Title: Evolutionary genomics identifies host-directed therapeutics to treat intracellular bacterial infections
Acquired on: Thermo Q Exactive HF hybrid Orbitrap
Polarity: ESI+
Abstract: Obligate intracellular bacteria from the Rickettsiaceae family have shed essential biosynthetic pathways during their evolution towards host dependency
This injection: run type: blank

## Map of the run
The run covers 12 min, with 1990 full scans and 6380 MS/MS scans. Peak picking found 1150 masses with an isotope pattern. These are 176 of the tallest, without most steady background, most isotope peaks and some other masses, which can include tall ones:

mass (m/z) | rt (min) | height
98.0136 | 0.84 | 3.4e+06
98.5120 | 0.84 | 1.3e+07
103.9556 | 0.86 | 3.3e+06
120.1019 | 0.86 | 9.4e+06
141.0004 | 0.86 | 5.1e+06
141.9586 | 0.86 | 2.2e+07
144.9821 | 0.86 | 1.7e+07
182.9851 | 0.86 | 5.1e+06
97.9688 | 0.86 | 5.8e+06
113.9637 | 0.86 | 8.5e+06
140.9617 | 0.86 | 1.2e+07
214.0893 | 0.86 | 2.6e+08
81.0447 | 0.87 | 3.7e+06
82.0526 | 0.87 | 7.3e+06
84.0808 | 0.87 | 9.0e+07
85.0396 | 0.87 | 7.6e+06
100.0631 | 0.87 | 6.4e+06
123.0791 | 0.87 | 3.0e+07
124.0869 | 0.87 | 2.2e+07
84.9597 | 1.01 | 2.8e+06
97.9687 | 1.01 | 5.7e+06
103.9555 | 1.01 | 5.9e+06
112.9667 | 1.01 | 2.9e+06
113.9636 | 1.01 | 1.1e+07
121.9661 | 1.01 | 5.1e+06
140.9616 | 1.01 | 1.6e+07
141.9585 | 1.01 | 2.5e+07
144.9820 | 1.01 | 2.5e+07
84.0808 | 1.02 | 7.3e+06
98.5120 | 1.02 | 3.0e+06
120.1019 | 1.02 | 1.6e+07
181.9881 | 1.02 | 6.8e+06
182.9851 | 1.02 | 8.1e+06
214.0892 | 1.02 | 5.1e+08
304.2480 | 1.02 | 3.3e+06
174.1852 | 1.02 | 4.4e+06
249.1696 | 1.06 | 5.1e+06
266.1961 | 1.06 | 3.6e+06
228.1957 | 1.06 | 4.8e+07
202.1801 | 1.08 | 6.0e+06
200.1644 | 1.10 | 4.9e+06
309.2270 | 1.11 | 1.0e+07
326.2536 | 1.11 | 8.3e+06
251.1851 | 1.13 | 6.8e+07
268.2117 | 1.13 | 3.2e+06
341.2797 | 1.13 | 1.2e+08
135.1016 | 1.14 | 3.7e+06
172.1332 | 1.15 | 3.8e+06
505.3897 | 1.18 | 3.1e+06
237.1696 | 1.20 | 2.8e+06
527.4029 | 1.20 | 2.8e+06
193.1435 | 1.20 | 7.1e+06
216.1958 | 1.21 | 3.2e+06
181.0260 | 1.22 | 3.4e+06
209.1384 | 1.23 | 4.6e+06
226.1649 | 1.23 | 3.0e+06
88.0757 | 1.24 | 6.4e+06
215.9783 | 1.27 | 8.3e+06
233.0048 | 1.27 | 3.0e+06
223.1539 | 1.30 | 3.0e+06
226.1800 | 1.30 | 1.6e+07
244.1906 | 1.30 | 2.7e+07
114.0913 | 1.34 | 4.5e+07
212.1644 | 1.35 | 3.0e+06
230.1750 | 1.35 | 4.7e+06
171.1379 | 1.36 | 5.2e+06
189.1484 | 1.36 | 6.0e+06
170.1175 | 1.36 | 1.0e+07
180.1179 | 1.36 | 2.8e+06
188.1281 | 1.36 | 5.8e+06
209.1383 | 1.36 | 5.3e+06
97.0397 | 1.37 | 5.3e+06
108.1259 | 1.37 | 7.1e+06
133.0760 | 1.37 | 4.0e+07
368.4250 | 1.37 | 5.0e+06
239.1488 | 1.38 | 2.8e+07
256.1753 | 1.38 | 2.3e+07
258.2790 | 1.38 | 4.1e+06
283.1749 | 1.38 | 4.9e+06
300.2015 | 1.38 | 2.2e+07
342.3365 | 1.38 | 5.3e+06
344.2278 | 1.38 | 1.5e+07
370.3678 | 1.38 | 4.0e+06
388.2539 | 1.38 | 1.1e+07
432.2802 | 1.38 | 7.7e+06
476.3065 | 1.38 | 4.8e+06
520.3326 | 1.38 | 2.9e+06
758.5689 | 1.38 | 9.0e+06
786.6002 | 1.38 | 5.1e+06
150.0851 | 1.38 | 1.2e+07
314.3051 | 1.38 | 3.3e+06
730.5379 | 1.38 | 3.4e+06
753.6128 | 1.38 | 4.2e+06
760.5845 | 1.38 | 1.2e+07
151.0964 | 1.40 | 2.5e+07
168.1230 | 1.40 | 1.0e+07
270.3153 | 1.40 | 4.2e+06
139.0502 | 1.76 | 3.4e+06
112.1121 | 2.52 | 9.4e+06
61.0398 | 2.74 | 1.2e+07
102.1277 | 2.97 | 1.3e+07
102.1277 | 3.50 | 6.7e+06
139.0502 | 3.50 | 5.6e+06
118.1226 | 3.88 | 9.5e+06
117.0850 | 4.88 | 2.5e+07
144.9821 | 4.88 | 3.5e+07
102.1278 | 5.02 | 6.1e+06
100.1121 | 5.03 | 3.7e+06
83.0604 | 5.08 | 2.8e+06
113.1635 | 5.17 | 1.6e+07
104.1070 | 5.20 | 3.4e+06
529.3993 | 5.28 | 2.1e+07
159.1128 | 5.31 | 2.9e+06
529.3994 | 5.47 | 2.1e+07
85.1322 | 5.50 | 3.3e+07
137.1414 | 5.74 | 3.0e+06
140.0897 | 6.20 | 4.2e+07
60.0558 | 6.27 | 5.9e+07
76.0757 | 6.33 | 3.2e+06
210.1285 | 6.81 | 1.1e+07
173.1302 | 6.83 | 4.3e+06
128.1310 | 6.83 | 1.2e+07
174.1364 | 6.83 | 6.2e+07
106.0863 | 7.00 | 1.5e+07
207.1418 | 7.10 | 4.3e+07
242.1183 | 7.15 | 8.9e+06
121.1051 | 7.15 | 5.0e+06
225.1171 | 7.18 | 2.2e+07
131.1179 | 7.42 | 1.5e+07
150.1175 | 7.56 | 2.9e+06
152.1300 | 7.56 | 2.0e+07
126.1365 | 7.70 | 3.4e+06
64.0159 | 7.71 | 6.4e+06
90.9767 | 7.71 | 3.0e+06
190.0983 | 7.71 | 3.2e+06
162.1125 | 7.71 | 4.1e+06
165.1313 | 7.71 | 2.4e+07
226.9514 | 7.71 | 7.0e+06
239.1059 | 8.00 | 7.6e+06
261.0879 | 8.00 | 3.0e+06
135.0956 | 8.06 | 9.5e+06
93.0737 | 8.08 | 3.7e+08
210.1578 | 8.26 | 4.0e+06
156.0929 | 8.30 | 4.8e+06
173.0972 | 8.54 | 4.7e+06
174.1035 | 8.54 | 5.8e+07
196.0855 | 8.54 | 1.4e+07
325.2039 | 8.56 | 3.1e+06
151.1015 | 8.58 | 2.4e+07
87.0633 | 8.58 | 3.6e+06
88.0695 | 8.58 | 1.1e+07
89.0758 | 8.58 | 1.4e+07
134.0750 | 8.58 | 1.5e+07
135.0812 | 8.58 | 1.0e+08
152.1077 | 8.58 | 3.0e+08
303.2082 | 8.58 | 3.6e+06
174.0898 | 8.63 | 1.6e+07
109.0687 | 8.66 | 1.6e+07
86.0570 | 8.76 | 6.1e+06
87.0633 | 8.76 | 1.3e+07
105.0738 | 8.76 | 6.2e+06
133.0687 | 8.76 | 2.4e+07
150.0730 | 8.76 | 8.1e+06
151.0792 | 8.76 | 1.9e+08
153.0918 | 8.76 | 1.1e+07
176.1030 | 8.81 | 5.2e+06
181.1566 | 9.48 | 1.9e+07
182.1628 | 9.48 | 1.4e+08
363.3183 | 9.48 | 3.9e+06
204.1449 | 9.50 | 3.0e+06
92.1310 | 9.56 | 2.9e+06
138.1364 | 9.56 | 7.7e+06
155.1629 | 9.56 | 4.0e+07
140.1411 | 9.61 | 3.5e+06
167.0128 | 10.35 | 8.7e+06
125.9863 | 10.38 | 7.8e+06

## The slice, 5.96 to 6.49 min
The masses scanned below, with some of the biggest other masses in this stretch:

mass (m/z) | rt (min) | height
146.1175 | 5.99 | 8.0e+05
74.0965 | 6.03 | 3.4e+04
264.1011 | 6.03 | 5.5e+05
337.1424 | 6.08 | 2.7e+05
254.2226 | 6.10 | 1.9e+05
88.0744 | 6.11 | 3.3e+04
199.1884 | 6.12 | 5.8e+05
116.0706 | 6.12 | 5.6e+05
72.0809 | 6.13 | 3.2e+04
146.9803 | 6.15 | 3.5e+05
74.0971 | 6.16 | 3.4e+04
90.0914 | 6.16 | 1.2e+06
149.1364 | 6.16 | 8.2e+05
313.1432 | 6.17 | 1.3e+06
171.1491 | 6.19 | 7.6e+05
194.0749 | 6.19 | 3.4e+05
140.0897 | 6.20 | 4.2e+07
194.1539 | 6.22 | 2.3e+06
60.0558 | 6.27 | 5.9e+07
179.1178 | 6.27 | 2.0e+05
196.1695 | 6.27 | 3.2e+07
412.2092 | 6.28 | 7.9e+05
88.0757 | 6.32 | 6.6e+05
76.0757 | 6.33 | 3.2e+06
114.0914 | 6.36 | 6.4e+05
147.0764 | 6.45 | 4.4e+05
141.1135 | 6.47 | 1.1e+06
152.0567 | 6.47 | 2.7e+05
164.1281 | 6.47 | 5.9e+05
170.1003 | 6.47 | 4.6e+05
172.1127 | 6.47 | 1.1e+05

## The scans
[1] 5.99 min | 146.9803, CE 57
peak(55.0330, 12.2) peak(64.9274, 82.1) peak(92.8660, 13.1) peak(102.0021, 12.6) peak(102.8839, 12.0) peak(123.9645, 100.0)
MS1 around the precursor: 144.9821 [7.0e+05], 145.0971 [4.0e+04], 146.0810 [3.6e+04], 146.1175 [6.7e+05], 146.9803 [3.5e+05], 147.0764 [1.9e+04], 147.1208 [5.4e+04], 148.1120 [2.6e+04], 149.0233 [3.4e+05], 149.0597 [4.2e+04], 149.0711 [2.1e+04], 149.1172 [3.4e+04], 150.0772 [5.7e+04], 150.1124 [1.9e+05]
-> Reads as inorganic or metal-containing ion.

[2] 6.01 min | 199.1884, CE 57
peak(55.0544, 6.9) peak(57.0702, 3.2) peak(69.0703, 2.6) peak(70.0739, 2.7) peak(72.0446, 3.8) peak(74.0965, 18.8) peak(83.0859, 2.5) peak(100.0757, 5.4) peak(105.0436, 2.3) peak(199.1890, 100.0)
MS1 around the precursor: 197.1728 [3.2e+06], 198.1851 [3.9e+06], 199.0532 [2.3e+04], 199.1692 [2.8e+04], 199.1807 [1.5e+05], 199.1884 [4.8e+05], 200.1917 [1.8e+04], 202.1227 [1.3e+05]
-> [M+H]+ of C12H23NO; best candidate, uncertain: Azacyclotridecan-2-one, O=C1CCCCCCCCCCCN1. The selected precursor is its M+1 isotope peak.

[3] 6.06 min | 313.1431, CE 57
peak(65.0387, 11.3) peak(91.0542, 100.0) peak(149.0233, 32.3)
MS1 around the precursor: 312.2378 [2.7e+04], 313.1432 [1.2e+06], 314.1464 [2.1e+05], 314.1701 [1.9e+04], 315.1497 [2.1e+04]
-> [M+H]+ of C19H20O4; probably Benzyl butyl phthalate, CCCCOC(=O)c1ccccc1C(=O)OCc1ccccc1 or a near isomer. Likely class: Benzene and substituted derivatives.
Assigned peaks:
  m/z 65.0387 C5H5+
  m/z 91.0542 C7H7+
  m/z 149.0233 C8H5O3+

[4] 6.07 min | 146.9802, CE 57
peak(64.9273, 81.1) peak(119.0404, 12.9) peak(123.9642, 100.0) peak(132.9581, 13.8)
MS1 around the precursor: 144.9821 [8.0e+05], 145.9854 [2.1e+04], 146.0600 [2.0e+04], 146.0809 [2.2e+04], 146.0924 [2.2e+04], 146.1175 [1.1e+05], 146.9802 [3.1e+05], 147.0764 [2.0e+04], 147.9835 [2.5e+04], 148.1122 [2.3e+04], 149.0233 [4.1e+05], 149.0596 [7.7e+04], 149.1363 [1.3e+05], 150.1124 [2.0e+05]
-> Reads as inorganic or metal-containing ion.

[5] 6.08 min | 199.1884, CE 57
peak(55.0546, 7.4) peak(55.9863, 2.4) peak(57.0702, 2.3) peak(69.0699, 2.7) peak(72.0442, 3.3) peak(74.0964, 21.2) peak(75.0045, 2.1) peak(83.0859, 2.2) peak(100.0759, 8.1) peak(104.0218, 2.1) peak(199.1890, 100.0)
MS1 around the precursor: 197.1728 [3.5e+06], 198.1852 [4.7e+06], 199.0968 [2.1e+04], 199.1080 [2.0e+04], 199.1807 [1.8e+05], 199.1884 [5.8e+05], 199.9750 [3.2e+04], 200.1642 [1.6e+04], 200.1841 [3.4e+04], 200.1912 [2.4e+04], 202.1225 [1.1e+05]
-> [M+H]+ of C12H23NO; best candidate, uncertain: Azacyclotridecan-2-one, O=C1CCCCCCCCCCCN1. The selected precursor is its M+1 isotope peak.

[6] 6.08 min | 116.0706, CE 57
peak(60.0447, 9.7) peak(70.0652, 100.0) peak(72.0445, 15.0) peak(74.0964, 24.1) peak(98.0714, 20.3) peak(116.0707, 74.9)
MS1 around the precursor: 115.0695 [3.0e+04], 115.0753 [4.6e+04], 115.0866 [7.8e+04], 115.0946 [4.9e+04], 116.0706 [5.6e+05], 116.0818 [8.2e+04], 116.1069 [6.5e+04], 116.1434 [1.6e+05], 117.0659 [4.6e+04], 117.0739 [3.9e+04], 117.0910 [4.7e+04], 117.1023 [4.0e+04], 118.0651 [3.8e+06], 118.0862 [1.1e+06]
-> Likely Proline, O=C(O)C1CCCN1 (C5H9NO2, [M+H]+). Likely class: Carboxylic acids and derivatives.
Structure candidates for C5H9NO2 [M+H]+, most likely first:
  Proline, O=C(O)C1CCCN1 0.74
  something else 0.26
Assigned peaks:
  m/z 60.0447 C2H6NO+
  m/z 70.0652 C4H8N+ pyrrolinium (proline/pyrrolidine immonium)
  m/z 72.0445 C3H6NO+
  m/z 116.0707 C5H10NO2+ (precursor)

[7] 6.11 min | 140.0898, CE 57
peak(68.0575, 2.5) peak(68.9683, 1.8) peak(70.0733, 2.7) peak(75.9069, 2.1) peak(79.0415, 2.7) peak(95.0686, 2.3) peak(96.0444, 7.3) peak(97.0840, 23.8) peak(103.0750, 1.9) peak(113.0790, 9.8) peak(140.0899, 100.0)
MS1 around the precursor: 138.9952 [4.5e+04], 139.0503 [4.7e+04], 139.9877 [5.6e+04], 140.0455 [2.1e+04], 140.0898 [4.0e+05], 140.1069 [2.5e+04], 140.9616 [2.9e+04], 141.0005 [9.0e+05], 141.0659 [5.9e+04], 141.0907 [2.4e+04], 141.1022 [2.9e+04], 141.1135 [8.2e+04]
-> Precursor loses HCN to 113.0790, HNCO to 97.0840. Formula: undetermined. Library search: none.

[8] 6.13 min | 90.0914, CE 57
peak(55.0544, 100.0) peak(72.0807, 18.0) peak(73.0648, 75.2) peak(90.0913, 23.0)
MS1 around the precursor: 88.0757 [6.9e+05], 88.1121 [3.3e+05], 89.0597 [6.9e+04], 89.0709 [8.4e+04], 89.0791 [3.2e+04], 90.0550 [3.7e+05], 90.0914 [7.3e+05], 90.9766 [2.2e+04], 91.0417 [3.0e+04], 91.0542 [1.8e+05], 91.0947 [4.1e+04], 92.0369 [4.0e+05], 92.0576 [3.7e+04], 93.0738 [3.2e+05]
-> The ion is C4H12NO+.
Structure candidates for C4H11NO [M+H]+, most likely first:
  4-Amino-1-butanol, NCCCCO 0.12
  something else 0.88
Assigned peaks:
  m/z 55.0544 C4H7+
  m/z 72.0807 C4H10N+
  m/z 73.0648 C4H9O+
  m/z 90.0913 C4H12NO+ (precursor)

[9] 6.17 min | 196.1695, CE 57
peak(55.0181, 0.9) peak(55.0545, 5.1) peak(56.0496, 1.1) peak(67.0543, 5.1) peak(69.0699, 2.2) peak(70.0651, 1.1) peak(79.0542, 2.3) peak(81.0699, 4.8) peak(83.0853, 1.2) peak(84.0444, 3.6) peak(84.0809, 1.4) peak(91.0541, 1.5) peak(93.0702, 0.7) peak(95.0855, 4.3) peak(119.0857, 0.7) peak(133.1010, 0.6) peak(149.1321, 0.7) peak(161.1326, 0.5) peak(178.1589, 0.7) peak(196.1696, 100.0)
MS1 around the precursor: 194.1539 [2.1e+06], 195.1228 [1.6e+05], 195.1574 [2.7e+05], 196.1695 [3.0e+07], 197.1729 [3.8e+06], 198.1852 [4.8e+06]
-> Likely formula C12H21NO ([M+H]+, ion C12H22NO+).
Structure candidates for C12H21NO [M+H]+, most likely first:
  5-[(E)-oct-1-enyl]pyrrolidin-2-one, CCCCCCC=CC1CCC(=O)N1 0.16
  something else 0.84
Assigned peaks:
  m/z 55.0181 C3H3O+
  m/z 55.0545 C4H7+
  m/z 56.0496 C3H6N+
  m/z 67.0543 C5H7+
  m/z 69.0699 C5H9+
  m/z 70.0651 C4H8N+
  m/z 79.0542 C6H7+
  m/z 81.0699 C6H9+
  m/z 83.0853 C6H11+
  m/z 84.0444 C4H6NO+
  m/z 84.0809 C5H10N+
  m/z 91.0541 C7H7+
  m/z 93.0702 C7H9+
  m/z 95.0855 C7H11+
  m/z 119.0857 C9H11+
  m/z 133.1010 C10H13+
  m/z 149.1321 C11H17+
  m/z 161.1326 C12H17+
  m/z 178.1589 C12H20N+
  m/z 196.1696 C12H22NO+ (precursor)

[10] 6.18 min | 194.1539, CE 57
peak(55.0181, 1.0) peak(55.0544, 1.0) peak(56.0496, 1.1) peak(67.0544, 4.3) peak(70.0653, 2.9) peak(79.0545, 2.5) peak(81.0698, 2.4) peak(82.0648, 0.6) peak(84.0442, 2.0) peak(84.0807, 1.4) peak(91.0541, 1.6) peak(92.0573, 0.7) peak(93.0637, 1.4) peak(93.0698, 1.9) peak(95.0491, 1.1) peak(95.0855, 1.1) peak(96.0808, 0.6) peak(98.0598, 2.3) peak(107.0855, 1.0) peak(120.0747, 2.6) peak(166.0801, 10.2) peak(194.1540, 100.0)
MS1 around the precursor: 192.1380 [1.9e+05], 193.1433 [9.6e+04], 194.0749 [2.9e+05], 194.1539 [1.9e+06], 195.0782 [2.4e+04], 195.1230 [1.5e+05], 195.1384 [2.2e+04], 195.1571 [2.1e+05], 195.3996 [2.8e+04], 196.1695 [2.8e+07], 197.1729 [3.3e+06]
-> Likely formula C12H19NO ([M+H]+, ion C12H20NO+).
Structure candidates for C12H19NO [M+H]+, most likely first:
  1-azatricyclo[7.3.1.05,13]tridecan-2-one, O=C1CCC2CCCC3CCCN1C32 0.15
  4-methyl-9-azatricyclo[7.3.0.03,5]dodecan-8-one, CC1C2CCC(=O)N3CCCC3CC12 0.06
  C=CCC1CCCC(=O)N2CCCC12 0.05
  something else 0.74
Assigned peaks:
  m/z 55.0181 C3H3O+
  m/z 55.0544 C4H7+
  m/z 56.0496 C3H6N+
  m/z 67.0544 C5H7+
  m/z 70.0653 C4H8N+
  m/z 79.0545 C6H7+
  m/z 81.0698 C6H9+
  m/z 82.0648 C5H8N+
  m/z 84.0442 C4H6NO+
  m/z 84.0807 C5H10N+
  m/z 91.0541 C7H7+
  m/z 93.0698 C7H9+
  m/z 95.0491 C6H7O+
  m/z 95.0855 C7H11+
  m/z 96.0808 C6H10N+
  m/z 98.0598 C5H8NO+
  m/z 107.0855 C8H11+
  m/z 194.1540 C12H20NO+ (precursor)

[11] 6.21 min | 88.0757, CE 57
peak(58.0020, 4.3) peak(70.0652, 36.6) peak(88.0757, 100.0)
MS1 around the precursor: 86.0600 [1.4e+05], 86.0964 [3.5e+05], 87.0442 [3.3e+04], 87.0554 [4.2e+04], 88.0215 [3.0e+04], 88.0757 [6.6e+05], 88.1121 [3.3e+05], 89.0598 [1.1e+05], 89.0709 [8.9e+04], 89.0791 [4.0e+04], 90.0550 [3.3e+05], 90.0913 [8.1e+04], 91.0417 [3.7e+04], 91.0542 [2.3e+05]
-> The ion is C4H10NO+.
Structure candidates for C4H9NO [M+H]+, most likely first:
  2-(1-Aziridinyl)ethanol, OCCN1CC1 0.07
  (1-methylaziridin-2-yl)methanol, CN1CC1CO 0.05
  2-aminobut-3-en-2-ol, C=CC(C)(N)O 0.04
  3-aminobut-3-en-2-ol, C=C(N)C(C)O 0.03
  2-(methylamino)prop-2-en-1-ol, C=C(CO)NC 0.03
  something else 0.78
Assigned peaks:
  m/z 70.0652 C4H8N+
  m/z 88.0757 C4H10NO+ (precursor)

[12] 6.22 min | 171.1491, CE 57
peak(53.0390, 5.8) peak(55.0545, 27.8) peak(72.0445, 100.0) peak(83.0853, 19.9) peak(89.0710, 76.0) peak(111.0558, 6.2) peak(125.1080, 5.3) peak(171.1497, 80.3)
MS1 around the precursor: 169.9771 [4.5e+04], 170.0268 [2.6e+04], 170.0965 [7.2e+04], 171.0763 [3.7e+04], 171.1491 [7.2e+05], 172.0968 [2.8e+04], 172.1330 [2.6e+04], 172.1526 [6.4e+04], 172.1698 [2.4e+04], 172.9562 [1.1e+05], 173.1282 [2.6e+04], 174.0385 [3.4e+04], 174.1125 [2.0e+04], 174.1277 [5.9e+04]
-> Likely formula C9H18N2O ([M+H]+, ion C9H19N2O+).
Structure candidates for C9H18N2O [M+H]+, most likely first:
  3-Cyclohexyl-1,1-dimethylurea, CN(C)C(=O)NC1CCCCC1 0.28
  something else 0.72
Assigned peaks:
  m/z 53.0390 C4H5+
  m/z 55.0545 C4H7+
  m/z 72.0445 C3H6NO+
  m/z 83.0853 C6H11+
  m/z 89.0710 C3H9N2O+
  m/z 125.1080 C7H13N2+
  m/z 171.1497 C9H19N2O+ (precursor)

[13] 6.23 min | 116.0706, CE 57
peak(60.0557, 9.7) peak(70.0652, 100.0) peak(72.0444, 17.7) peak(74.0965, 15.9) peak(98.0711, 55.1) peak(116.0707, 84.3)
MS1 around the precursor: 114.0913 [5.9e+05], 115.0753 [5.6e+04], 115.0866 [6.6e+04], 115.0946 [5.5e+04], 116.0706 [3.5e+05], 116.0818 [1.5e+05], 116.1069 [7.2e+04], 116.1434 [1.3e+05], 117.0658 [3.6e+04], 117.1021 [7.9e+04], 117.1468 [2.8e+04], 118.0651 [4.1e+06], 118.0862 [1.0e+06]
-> Likely formula C5H9NO2 ([M+H]+, ion C5H10NO2+). Likely class: Carboxylic acids and derivatives.
Structure candidates for C5H9NO2 [M+H]+, most likely first:
  Proline, O=C(O)C1CCCN1 0.41
  something else 0.59
Assigned peaks:
  m/z 70.0652 C4H8N+
  m/z 72.0444 C3H6NO+
  m/z 116.0707 C5H10NO2+ (precursor)

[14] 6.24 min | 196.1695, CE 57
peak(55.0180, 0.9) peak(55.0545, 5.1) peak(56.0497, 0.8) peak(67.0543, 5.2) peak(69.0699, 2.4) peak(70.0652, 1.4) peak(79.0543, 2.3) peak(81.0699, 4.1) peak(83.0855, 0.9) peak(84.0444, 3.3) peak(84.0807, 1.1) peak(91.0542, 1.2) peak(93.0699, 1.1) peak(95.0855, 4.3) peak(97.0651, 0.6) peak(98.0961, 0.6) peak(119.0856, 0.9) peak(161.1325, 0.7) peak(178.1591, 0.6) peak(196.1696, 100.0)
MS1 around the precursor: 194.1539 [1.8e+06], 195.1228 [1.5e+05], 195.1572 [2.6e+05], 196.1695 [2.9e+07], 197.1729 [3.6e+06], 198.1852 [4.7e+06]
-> Likely formula C12H21NO ([M+H]+, ion C12H22NO+).
Structure candidates for C12H21NO [M+H]+, most likely first:
  5-[(E)-oct-1-enyl]pyrrolidin-2-one, CCCCCCC=CC1CCC(=O)N1 0.16
  something else 0.84
Assigned peaks:
  m/z 55.0180 C3H3O+
  m/z 55.0545 C4H7+
  m/z 56.0497 C3H6N+
  m/z 67.0543 C5H7+
  m/z 69.0699 C5H9+
  m/z 70.0652 C4H8N+
  m/z 79.0543 C6H7+
  m/z 81.0699 C6H9+
  m/z 83.0855 C6H11+
  m/z 84.0444 C4H6NO+
  m/z 84.0807 C5H10N+
  m/z 91.0542 C7H7+
  m/z 93.0699 C7H9+
  m/z 95.0855 C7H11+
  m/z 97.0651 C6H9O+
  m/z 98.0961 C6H12N+
  m/z 119.0856 C9H11+
  m/z 161.1325 C12H17+
  m/z 178.1591 C12H20N+
  m/z 196.1696 C12H22NO+ (precursor)

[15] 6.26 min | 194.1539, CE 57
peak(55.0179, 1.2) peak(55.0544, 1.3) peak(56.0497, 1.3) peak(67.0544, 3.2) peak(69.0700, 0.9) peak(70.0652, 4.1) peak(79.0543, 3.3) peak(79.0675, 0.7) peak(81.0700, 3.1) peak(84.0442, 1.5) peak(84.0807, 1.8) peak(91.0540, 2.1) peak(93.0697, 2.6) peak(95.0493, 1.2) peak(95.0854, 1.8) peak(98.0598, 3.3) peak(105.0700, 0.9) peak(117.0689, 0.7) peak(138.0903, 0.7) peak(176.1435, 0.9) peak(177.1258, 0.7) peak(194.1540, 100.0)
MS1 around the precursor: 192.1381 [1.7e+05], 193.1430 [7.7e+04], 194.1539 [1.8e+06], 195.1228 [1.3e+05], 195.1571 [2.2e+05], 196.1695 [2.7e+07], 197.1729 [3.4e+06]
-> Likely formula C12H19NO ([M+H]+, ion C12H20NO+).
Structure candidates for C12H19NO [M+H]+, most likely first:
  1-azatricyclo[7.3.1.05,13]tridecan-2-one, O=C1CCC2CCCC3CCCN1C32 0.15
  4-methyl-9-azatricyclo[7.3.0.03,5]dodecan-8-one, CC1C2CCC(=O)N3CCCC3CC12 0.06
  C=CCC1CCCC(=O)N2CCCC12 0.05
  something else 0.74
Assigned peaks:
  m/z 55.0179 C3H3O+
  m/z 55.0544 C4H7+
  m/z 56.0497 C3H6N+
  m/z 67.0544 C5H7+
  m/z 69.0700 C5H9+
  m/z 70.0652 C4H8N+
  m/z 79.0543 C6H7+
  m/z 81.0700 C6H9+
  m/z 84.0442 C4H6NO+
  m/z 84.0807 C5H10N+
  m/z 91.0540 C7H7+
  m/z 93.0697 C7H9+
  m/z 95.0493 C6H7O+
  m/z 95.0854 C7H11+
  m/z 98.0598 C5H8NO+
  m/z 105.0700 C8H9+
  m/z 176.1435 C12H18N+
  m/z 194.1540 C12H20NO+ (precursor)

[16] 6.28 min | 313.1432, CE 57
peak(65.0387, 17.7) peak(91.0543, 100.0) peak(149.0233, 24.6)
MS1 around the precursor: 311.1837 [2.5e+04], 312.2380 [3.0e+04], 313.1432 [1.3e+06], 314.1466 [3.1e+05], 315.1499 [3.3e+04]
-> The ion is C19H21O4+. Likely class: Benzene and substituted derivatives.
Assigned peaks:
  m/z 65.0387 C5H5+
  m/z 91.0543 C7H7+
  m/z 149.0233 C8H5O3+

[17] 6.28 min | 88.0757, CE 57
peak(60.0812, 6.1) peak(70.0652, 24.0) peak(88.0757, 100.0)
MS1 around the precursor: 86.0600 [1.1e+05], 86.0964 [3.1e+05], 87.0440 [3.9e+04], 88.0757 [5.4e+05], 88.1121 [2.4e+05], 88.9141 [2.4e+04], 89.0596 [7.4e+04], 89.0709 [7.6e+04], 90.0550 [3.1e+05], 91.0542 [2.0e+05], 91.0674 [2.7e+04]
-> Likely formula C4H9NO ([M+H]+, ion C4H10NO+).
Structure candidates for C4H9NO [M+H]+, most likely first:
  2-(1-Aziridinyl)ethanol, OCCN1CC1 0.10
  Isobutyramide, CC(C)C(N)=O 0.06
  Dimethylacetamide, CC(=O)N(C)C 0.03
  something else 0.81
Assigned peaks:
  m/z 60.0812 C3H10N+
  m/z 70.0652 C4H8N+
  m/z 88.0757 C4H10NO+ (precursor)

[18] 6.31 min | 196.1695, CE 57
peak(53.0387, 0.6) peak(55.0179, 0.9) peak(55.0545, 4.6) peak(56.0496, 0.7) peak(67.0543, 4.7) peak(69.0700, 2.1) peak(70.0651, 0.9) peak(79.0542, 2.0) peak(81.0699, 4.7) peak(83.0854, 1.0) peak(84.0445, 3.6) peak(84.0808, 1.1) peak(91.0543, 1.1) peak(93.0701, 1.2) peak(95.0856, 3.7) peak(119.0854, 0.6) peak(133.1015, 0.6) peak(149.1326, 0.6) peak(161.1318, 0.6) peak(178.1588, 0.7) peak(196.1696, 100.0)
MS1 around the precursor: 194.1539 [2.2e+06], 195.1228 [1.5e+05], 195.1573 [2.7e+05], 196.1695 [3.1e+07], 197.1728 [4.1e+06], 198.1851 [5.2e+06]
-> The ion is C12H22NO+.
Assigned peaks:
  m/z 53.0387 C4H5+
  m/z 55.0179 C3H3O+
  m/z 55.0545 C4H7+
  m/z 56.0496 C3H6N+
  m/z 67.0543 C5H7+
  m/z 69.0700 C5H9+
  m/z 70.0651 C4H8N+
  m/z 79.0542 C6H7+
  m/z 81.0699 C6H9+
  m/z 83.0854 C6H11+
  m/z 84.0445 C4H6NO+
  m/z 84.0808 C5H10N+
  m/z 91.0543 C7H7+
  m/z 93.0701 C7H9+
  m/z 95.0856 C7H11+
  m/z 119.0854 C9H11+
  m/z 133.1015 C10H13+
  m/z 149.1326 C11H17+
  m/z 161.1318 C12H17+
  m/z 178.1588 C12H20N+
  m/z 196.1696 C12H22NO+ (precursor)

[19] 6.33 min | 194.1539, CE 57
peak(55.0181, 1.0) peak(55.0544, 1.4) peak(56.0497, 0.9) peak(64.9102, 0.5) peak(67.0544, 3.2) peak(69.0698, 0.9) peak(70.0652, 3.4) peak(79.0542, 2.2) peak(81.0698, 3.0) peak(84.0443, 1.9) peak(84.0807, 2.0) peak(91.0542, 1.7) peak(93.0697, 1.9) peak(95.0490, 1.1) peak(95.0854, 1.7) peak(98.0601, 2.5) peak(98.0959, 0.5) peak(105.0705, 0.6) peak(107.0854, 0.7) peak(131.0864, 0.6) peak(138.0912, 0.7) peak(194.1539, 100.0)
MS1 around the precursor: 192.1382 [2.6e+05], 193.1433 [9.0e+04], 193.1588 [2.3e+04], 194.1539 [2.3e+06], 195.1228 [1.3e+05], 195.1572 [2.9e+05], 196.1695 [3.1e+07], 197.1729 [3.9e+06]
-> Likely formula C12H19NO ([M+H]+, ion C12H20NO+).
Structure candidates for C12H19NO [M+H]+, most likely first:
  1-azatricyclo[7.3.1.05,13]tridecan-2-one, O=C1CCC2CCCC3CCCN1C32 0.15
  4-methyl-9-azatricyclo[7.3.0.03,5]dodecan-8-one, CC1C2CCC(=O)N3CCCC3CC12 0.06
  C=CCC1CCCC(=O)N2CCCC12 0.05
  something else 0.74
Assigned peaks:
  m/z 55.0181 C3H3O+
  m/z 55.0544 C4H7+
  m/z 56.0497 C3H6N+
  m/z 67.0544 C5H7+
  m/z 69.0698 C5H9+
  m/z 70.0652 C4H8N+
  m/z 79.0542 C6H7+
  m/z 81.0698 C6H9+
  m/z 84.0443 C4H6NO+
  m/z 84.0807 C5H10N+
  m/z 91.0542 C7H7+
  m/z 93.0697 C7H9+
  m/z 95.0490 C6H7O+
  m/z 95.0854 C7H11+
  m/z 98.0601 C5H8NO+
  m/z 98.0959 C6H12N+
  m/z 105.0705 C8H9+
  m/z 107.0854 C8H11+
  m/z 131.0864 C10H11+
  m/z 138.0912 C8H12NO+
  m/z 194.1539 C12H20NO+ (precursor)

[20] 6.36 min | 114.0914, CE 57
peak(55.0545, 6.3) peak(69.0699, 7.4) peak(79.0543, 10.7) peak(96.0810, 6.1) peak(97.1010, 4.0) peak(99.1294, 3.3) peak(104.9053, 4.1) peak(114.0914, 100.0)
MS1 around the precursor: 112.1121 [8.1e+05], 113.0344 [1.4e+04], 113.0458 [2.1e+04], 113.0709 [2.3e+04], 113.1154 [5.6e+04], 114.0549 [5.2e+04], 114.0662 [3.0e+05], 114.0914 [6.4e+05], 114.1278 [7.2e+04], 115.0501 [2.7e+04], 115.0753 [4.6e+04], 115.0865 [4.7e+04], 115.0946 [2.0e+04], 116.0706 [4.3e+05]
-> The ion is C6H12NO+.
Assigned peaks:
  m/z 55.0545 C4H7+
  m/z 69.0699 C5H9+
  m/z 79.0543 C6H7+
  m/z 96.0810 C6H10N+
  m/z 114.0914 C6H12NO+ (precursor)

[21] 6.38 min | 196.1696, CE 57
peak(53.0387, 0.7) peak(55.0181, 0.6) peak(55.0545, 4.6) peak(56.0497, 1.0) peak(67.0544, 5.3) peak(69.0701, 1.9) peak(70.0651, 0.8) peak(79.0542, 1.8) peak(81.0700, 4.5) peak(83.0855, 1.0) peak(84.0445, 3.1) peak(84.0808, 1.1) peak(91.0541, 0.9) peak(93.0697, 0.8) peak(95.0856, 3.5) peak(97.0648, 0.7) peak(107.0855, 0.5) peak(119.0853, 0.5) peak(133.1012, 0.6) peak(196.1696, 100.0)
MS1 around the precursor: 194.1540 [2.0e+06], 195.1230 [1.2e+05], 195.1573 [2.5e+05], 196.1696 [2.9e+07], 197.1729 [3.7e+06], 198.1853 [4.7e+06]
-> Likely formula C12H21NO ([M+H]+, ion C12H22NO+).
Structure candidates for C12H21NO [M+H]+, most likely first:
  5-[(E)-oct-1-enyl]pyrrolidin-2-one, CCCCCCC=CC1CCC(=O)N1 0.16
  something else 0.84
Assigned peaks:
  m/z 53.0387 C4H5+
  m/z 55.0181 C3H3O+
  m/z 55.0545 C4H7+
  m/z 56.0497 C3H6N+
  m/z 67.0544 C5H7+
  m/z 69.0701 C5H9+
  m/z 70.0651 C4H8N+
  m/z 79.0542 C6H7+
  m/z 81.0700 C6H9+
  m/z 83.0855 C6H11+
  m/z 84.0445 C4H6NO+
  m/z 84.0808 C5H10N+
  m/z 91.0541 C7H7+
  m/z 93.0697 C7H9+
  m/z 95.0856 C7H11+
  m/z 97.0648 C6H9O+
  m/z 107.0855 C8H11+
  m/z 119.0853 C9H11+
  m/z 133.1012 C10H13+
  m/z 196.1696 C12H22NO+ (precursor)

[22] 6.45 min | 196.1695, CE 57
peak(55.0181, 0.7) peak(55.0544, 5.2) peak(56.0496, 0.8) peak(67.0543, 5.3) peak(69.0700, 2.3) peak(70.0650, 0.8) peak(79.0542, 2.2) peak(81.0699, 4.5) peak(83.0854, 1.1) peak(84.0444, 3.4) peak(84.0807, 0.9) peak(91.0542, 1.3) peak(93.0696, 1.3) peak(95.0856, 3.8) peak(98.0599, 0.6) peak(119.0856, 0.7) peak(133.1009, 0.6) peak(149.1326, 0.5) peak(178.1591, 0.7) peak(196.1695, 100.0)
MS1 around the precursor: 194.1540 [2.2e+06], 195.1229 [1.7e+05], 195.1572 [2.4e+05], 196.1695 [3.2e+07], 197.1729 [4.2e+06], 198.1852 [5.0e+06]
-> The ion is C12H22NO+.
Assigned peaks:
  m/z 55.0181 C3H3O+
  m/z 55.0544 C4H7+
  m/z 56.0496 C3H6N+
  m/z 67.0543 C5H7+
  m/z 69.0700 C5H9+
  m/z 70.0650 C4H8N+
  m/z 79.0542 C6H7+
  m/z 81.0699 C6H9+
  m/z 83.0854 C6H11+
  m/z 84.0444 C4H6NO+
  m/z 84.0807 C5H10N+
  m/z 91.0542 C7H7+
  m/z 93.0696 C7H9+
  m/z 95.0856 C7H11+
  m/z 98.0599 C5H8NO+
  m/z 119.0856 C9H11+
  m/z 133.1009 C10H13+
  m/z 149.1326 C11H17+
  m/z 178.1591 C12H20N+
  m/z 196.1695 C12H22NO+ (precursor)

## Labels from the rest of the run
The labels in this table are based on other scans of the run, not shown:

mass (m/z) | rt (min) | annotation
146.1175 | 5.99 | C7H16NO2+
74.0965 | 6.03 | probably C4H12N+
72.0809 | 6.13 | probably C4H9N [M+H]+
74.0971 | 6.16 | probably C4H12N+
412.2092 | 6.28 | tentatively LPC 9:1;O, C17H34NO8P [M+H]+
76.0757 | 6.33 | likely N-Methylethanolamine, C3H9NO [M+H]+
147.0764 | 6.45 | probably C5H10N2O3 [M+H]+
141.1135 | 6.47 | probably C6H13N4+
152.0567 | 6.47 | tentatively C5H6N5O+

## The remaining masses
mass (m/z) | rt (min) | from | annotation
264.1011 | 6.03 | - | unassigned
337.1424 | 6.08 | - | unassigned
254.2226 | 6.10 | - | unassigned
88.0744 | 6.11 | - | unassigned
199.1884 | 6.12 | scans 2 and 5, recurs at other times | perhaps an isotope peak of C12H24NO+ (perhaps background, or a peak's tail)
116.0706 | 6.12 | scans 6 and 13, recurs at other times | likely Proline, C5H9NO2 [M+H]+ (perhaps background, or a peak's tail)
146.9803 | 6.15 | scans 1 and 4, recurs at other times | probably an inorganic or metal-containing ion (perhaps background, or a peak's tail)
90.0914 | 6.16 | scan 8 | C4H12NO+
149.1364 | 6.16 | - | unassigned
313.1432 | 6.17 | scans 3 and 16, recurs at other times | likely Benzyl butyl phthalate or an isomer, C19H20O4 [M+H]+, usually a lab contaminant (perhaps background, or a peak's tail)
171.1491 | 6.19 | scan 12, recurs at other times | probably C9H18N2O [M+H]+ (perhaps background, or a peak's tail)
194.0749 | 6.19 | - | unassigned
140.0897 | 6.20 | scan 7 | unassigned
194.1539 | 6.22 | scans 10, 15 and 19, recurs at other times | probably C12H19NO [M+H]+ (perhaps background, or a peak's tail)
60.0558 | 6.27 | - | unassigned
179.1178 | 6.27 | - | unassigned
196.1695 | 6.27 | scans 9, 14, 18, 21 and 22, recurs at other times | probably C12H21NO [M+H]+ (perhaps background, or a peak's tail)
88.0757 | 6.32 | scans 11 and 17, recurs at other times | probably C4H9NO [M+H]+ (perhaps background, or a peak's tail)
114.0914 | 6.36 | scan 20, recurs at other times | C6H12NO+ (perhaps background, or a peak's tail)
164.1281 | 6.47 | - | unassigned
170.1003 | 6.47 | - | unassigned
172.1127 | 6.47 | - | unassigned